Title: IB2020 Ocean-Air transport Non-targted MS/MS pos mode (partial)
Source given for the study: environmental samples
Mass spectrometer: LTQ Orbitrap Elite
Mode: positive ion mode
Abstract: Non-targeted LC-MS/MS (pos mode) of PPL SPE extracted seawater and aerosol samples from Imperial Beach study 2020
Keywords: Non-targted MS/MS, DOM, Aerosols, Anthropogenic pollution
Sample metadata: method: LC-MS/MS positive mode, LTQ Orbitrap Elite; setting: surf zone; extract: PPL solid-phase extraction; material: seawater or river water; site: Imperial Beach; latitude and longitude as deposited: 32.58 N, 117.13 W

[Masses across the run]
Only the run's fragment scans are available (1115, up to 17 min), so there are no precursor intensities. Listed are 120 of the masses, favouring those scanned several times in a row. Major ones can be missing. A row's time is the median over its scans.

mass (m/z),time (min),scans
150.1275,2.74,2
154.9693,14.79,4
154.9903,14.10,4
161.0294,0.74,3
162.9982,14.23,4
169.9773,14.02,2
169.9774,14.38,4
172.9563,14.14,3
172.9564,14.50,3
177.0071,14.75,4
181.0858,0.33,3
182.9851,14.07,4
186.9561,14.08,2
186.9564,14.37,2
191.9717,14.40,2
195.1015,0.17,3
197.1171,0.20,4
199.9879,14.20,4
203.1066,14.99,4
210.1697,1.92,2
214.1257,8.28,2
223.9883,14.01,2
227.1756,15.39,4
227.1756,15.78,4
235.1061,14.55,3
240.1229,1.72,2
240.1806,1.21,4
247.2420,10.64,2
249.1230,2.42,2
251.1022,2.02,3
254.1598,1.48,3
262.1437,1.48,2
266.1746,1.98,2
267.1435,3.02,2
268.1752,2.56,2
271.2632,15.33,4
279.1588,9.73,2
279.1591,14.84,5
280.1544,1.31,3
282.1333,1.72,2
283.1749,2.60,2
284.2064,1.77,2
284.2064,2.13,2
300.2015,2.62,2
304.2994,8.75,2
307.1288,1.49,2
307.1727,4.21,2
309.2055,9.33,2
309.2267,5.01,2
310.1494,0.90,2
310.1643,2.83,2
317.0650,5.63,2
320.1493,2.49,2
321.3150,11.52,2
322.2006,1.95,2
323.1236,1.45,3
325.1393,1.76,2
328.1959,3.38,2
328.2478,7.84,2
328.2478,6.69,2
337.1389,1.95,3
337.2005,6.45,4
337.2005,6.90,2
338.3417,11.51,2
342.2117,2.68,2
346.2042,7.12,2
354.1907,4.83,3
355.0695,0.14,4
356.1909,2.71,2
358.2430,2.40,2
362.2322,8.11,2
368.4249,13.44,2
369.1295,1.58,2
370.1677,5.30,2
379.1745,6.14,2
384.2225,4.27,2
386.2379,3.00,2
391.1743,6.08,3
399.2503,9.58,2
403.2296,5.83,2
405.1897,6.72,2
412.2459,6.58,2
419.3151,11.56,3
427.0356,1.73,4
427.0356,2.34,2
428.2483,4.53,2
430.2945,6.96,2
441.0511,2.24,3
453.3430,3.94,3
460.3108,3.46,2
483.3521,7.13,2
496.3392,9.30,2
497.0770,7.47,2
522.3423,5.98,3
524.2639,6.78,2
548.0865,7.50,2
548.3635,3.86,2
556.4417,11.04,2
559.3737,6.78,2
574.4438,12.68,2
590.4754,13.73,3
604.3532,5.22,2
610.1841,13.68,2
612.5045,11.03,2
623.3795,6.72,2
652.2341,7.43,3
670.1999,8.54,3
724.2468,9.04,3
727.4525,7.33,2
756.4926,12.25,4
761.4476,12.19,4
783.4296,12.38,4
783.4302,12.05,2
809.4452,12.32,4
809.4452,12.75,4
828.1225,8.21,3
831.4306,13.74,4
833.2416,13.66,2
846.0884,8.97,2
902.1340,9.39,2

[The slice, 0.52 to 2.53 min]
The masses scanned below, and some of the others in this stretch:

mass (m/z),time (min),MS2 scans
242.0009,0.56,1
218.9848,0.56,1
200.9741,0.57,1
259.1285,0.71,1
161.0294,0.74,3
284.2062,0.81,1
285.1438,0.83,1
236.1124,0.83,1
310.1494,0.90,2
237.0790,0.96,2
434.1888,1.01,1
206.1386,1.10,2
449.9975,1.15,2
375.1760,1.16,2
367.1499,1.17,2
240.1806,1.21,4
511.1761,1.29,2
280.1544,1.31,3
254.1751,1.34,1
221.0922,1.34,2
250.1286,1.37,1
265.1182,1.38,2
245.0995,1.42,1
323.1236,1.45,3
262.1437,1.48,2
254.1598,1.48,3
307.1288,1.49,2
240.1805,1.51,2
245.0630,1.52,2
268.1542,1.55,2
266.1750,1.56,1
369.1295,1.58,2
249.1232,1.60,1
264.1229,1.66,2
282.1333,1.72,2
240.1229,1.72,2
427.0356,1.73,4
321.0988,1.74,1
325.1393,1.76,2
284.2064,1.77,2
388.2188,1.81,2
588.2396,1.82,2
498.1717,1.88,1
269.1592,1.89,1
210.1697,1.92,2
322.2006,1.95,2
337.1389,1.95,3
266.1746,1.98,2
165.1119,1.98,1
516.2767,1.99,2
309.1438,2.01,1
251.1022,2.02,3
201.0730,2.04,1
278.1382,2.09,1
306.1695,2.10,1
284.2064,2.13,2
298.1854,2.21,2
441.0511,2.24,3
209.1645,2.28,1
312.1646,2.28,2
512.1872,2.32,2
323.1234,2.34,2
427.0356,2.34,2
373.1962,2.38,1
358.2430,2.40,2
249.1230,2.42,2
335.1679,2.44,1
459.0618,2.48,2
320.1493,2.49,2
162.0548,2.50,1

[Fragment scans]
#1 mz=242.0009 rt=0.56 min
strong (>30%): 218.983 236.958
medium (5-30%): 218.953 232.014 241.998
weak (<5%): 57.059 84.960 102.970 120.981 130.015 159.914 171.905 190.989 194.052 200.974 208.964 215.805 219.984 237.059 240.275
Reads as inorganic or metal-containing ion.

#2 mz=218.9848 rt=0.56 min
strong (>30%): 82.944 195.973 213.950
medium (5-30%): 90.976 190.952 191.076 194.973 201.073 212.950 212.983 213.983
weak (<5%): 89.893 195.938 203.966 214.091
Reads as inorganic or metal-containing ion.

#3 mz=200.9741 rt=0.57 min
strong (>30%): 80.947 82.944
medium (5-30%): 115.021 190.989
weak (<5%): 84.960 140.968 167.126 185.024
Reads as inorganic or metal-containing ion.

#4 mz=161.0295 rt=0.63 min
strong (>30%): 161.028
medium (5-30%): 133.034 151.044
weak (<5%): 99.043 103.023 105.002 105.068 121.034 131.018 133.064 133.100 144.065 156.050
Likely magnesium adduct ion: MgC4H9O5+. A better scan would help confirm this.

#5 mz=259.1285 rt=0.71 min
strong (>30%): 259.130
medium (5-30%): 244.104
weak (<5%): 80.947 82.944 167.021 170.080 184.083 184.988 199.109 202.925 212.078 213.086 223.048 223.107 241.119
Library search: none. Formula candidates: C11H19N2O5+, score 0.80. The first would be C11H18N2O5 as [M+H]+. Under C11H19N2O5+: fragment formulas: 223.107 C11H15N2O3+, 213.086 C9H13N2O4+, 170.080 C8H12NO3+. Losses from the precursor: 2 H2O to 223.107.

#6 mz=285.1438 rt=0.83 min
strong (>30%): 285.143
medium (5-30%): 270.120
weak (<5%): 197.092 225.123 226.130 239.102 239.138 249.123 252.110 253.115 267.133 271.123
Likely Palythene, CC=CNC1=C(OC)C(=NCC(=O)O)CC(O)(CO)C1 (C13H20N2O5, [M+H]+). Likely class: Carboxylic acids and derivatives.
Peak formulas, by exact mass:
- 285.143: precursor
- 270.120: C12H18N2O5+•
- 267.133: C13H19N2O4+
- 252.110: C12H16N2O4+•
- 249.123: C13H17N2O3+
- 239.138: C12H19N2O3+
- 239.102: C11H15N2O4+
- 226.130: C11H18N2O3+•
- 225.123: C11H17N2O3+ from *N=C1CC(O)(CO)CC(NC=CC)=C1OC
- 197.092: C9H13N2O3+
Ranked candidates for C13H20N2O5 [M+H]+:
- Palythene, CC=CNC1=C(OC)C(=NCC(=O)O)CC(O)(CO)C1: 74%
- other: 26%

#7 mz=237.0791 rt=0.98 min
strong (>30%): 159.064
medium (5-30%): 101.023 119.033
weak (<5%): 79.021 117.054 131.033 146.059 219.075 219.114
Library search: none. Formula candidates: C9H17O5S+, score 0.86. The first would be C9H16O5S as [M+H]+. Under C9H17O5S+: assigned ions: 159.064 C7H11O4+, 119.033 C4H7O4+, 101.023 C4H5O3+.

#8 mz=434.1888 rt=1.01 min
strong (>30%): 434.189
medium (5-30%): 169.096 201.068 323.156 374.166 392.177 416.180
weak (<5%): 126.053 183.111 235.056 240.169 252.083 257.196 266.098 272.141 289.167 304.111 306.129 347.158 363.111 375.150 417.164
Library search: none. Formula candidates: C25H28N3O2S+, score 0.77. The first would be C25H27N3O2S as [M+H]+. Under C25H28N3O2S+: peaks explained: 392.177 C23H26N3OS+, 375.150 C23H23N2OS+, 374.166 C23H24N3S+, 323.156 C20H23N2S+, 306.129 C20H20NS+, 266.098 C17H16NS+, 252.083 C16H14NS+, 235.056 C16H11S+, 201.068 C8H13N2O2S+, 169.096 C8H13N2O2+, 126.053 C6H8NO2+. Losses from the precursor: C2H2O to 392.177, C2H4O2 to 374.166.

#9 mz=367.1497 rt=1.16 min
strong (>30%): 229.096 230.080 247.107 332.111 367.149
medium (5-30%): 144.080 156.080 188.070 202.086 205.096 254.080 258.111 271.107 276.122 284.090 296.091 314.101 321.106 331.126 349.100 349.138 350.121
Tentatively Tryptophan 2-C-mannoside, NC(Cc1c(C2OC(CO)C(O)C(O)C2O)[nH]c2ccccc12)C(=O)O (C17H22N2O7, [M+H]+).
Peak formulas, by exact mass:
- 367.149: precursor
- 350.121: C17H20NO7+
- 349.138: C17H21N2O6+
- 332.111: C17H18NO6+
- 321.106: C15H17N2O6+
- 314.101: C17H16NO5+
- 284.090: C16H14NO4+
- 276.122: C15H18NO4+
- 271.107: C15H15N2O3+
- 258.111: C15H16NO3+
- 254.080: C15H12NO3+
- 247.107: C13H15N2O3+
- 230.080: C13H12NO3+
- 229.096: C13H13N2O2+
- 205.096: C11H13N2O2+
- 202.086: C12H12NO2+
- 188.070: C11H10NO2+
- 156.080: C11H10N+
- 144.080: C10H10N+
Ranked candidates for C17H22N2O7 [M+H]+:
- Tryptophan 2-C-mannoside, NC(Cc1c(C2OC(CO)C(O)C(O)C2O)[nH]c2ccccc12)C(=O)O: 60%
- O=C(O)C1Cc2c([nH]c3ccccc23)C(C(O)C(O)C(O)C(O)CO)N1: 10%
- 1-beta-D-Glucopyranosyl-L-tryptophan, NC(Cc1cn(C2OC(CO)C(O)C(O)C2O)c2ccccc12)C(=O)O: 6%
- other: 24%

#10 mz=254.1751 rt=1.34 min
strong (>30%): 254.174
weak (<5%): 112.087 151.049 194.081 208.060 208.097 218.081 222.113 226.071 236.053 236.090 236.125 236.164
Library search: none. Formula: undetermined. Losses from the precursor: H2O to 236.164.

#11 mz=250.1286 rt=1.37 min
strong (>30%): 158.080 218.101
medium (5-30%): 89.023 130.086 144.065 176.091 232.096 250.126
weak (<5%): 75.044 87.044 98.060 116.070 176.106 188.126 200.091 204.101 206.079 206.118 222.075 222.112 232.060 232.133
Likely formula C10H19NO6 ([M+H]+, ion C10H20NO6+).
Peak formulas, by exact mass:
- 250.126: precursor
- 218.101: C9H16NO5+
- 176.091: C7H14NO4+
- 158.080: C7H12NO3+
- 144.065: C6H10NO3+
- 130.086: C6H12NO2+
- 89.023: C3H5O3+
- 75.044: C3H7O2+
Ranked candidates for C10H19NO6 [M+H]+:
- COC1OC(CO)C(O)C(OC)C1NC(C)=O: 10%
- COC1OC(CO)C(OC)C(O)C1NC(C)=O: 6%
- other: 84%

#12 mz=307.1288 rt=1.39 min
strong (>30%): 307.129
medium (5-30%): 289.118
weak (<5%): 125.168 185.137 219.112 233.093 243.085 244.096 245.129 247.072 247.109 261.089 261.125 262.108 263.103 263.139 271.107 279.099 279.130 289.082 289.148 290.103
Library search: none. Formula: undetermined.

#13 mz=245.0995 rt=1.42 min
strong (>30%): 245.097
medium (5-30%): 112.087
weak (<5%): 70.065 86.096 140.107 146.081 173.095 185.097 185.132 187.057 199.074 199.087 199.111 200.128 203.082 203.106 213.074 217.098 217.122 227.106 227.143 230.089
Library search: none. Formula: undetermined. Losses from the precursor: CH4O to 213.074. Small ions: 112.087 C5H10N3+, 86.096 C5H12N+, 70.065 C4H8N+.

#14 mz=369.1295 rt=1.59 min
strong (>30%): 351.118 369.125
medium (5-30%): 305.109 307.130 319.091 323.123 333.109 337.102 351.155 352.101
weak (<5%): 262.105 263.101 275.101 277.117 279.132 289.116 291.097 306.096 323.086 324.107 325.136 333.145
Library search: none. Formula candidates: C16H21N2O8+, score 0.70. The first would be C16H20N2O8 as [M+H]+. Under C16H21N2O8+: fragment formulas: 352.101 C16H18NO8+, 351.118 C16H19N2O7+, 337.102 C15H17N2O7+, 319.091 C15H15N2O6+, 291.097 C14H15N2O5+. Losses from the precursor: H2O to 351.118.

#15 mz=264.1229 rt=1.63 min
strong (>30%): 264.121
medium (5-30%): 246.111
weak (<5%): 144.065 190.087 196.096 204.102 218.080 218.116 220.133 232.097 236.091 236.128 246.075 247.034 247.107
Likely formula C14H17NO4 ([M+H]+, ion C14H18NO4+).
Peak formulas, by exact mass:
- 264.121: precursor
- 246.111: C14H16NO3+
- 236.091: C12H14NO4+
- 220.133: C13H18NO2+
- 218.116: C13H16NO2+
- 218.080: C12H12NO3+
- 196.096: C10H14NO3+
- 144.065: C6H10NO3+

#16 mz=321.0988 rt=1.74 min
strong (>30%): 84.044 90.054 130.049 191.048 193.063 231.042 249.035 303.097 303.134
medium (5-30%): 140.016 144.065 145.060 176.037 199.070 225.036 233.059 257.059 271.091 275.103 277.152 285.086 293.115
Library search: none. Formula: undetermined. Small ions: 130.049 C5H8NO3+, 90.054 C3H8NO2+, 84.044 C4H6NO+.

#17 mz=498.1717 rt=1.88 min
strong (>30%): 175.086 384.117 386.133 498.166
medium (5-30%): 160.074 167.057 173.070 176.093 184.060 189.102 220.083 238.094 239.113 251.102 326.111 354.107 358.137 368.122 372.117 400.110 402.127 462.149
Likely calcium adduct ion: CaC17H34N2O12+.

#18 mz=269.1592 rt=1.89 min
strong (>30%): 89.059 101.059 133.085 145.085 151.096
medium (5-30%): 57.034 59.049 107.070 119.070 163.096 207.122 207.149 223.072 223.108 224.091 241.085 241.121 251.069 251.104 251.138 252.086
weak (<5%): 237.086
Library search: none. Formula candidates: C11H25O7+, score 0.84. The first would be C11H24O7 as [M+H]+. Under C11H25O7+: fragment formulas: 207.122 C9H19O5+, 163.096 C7H15O4+, 151.096 C6H15O4+, 145.085 C7H13O3+, 133.085 C6H13O3+, 119.070 C5H11O3+, 107.070 C4H11O3+, 101.059 C5H9O2+, 89.059 C4H9O2+, 59.049 C3H7O+, 57.034 C3H5O+.

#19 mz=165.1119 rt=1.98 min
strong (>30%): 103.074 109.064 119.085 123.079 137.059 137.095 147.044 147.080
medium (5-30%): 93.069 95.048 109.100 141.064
Composition C7H17O4+; not identified further.

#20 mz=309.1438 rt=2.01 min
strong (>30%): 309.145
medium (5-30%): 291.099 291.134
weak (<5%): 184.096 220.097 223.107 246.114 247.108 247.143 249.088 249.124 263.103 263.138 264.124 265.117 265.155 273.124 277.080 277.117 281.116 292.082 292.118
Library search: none. Formula: undetermined. Losses from the precursor: CH4O to 277.117, CH2O2 to 263.138.

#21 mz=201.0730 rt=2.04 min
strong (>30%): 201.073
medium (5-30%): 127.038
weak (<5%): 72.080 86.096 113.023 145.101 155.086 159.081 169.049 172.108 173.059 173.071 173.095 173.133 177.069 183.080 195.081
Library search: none. Formula: undetermined. Small ions: 169.049 C8H9O4+, 127.038 C6H7O3+.

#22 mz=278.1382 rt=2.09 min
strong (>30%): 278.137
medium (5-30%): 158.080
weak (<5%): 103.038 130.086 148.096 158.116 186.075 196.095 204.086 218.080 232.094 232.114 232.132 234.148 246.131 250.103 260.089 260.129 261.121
Best ion formula, uncertain: C15H20NO4+.
Peak formulas, by exact mass:
- 278.137: precursor
- 158.116: C8H16NO2+
- 158.080: C7H12NO3+

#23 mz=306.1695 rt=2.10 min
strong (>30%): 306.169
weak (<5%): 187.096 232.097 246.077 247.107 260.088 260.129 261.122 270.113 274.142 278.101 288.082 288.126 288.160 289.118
Best ion formula, uncertain: C17H24NO4+. A better scan would help confirm this.

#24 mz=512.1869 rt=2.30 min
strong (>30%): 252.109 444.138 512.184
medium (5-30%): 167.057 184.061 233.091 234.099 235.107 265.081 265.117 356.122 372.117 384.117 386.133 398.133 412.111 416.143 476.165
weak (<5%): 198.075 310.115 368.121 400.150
Likely calcium adduct ion: CaC18H36N2O12+.

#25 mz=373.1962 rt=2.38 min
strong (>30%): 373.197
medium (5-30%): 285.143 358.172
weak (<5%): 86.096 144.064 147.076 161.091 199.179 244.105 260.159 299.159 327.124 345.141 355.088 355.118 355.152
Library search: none. Formula candidates: C17H29N2O7+, score 0.63. Under C17H29N2O7+: assigned ions: 299.159 C14H23N2O5+, 285.143 C13H21N2O5+, 199.179 C11H23N2O+, 161.091 C6H13N2O3+, 147.076 C5H11N2O3+, 144.064 C6H10NO3+, 86.096 C5H12N+.

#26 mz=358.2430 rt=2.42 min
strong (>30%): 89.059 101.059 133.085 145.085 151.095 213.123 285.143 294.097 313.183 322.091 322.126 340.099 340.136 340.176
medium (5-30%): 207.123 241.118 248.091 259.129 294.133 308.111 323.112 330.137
Likely formula C15H32O8 ([M+NH4]+, ion C15H36NO8+).

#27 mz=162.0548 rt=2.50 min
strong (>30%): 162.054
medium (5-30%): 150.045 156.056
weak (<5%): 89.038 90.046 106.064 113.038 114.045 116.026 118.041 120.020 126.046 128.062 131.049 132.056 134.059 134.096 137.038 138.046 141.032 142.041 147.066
Composition C9H8NO2+; not identified further.

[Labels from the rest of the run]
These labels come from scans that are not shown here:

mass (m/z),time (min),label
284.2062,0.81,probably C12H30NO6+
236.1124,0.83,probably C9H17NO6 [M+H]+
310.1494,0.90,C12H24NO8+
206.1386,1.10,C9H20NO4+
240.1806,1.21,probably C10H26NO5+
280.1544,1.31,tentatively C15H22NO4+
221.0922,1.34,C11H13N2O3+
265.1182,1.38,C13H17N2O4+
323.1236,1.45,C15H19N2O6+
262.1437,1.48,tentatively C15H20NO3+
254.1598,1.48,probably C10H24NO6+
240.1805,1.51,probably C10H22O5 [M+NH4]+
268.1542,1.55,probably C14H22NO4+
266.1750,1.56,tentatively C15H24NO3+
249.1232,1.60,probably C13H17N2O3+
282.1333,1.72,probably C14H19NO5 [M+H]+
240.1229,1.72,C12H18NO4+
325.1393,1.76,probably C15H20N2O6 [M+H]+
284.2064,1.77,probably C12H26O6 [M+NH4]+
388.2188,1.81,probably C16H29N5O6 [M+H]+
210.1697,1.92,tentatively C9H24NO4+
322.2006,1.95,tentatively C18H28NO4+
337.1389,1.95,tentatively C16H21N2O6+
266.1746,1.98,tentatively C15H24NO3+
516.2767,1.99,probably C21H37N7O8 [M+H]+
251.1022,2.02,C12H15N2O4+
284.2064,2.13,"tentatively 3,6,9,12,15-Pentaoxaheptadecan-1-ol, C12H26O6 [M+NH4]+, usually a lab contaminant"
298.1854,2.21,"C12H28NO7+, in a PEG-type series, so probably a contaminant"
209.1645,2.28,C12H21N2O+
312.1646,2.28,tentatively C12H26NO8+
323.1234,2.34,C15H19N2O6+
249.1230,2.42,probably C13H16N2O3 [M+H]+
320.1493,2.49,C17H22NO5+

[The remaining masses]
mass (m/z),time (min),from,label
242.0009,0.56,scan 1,probably an inorganic or metal-containing ion
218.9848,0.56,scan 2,probably an inorganic or metal-containing ion
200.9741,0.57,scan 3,probably an inorganic or metal-containing ion
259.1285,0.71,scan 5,not assigned
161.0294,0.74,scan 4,probably a magnesium adduct ion
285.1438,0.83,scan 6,"likely Palythene, C13H20N2O5 [M+H]+"
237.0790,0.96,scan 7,not assigned
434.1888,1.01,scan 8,not assigned
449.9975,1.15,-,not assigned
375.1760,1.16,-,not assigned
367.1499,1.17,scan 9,"tentatively Tryptophan 2-C-mannoside, C17H22N2O7 [M+H]+"
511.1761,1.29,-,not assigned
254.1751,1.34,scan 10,not assigned
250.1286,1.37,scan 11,probably C10H19NO6 [M+H]+
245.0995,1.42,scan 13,not assigned
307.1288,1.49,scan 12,not assigned
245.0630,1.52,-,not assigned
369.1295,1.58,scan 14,not assigned
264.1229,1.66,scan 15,probably C14H17NO4 [M+H]+
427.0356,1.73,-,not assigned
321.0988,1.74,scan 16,not assigned
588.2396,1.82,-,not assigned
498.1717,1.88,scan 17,probably a calcium adduct ion
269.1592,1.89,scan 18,not assigned
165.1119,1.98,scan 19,probably C7H17O4+
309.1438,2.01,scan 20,not assigned
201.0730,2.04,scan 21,not assigned
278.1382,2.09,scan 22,tentatively C15H20NO4+
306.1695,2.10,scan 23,tentatively C17H24NO4+
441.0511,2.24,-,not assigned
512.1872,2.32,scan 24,probably a calcium adduct ion
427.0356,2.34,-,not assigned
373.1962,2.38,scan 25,not assigned
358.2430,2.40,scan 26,probably C15H32O8 [M+NH4]+
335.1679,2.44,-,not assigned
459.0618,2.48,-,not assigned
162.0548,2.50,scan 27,probably C9H8NO2+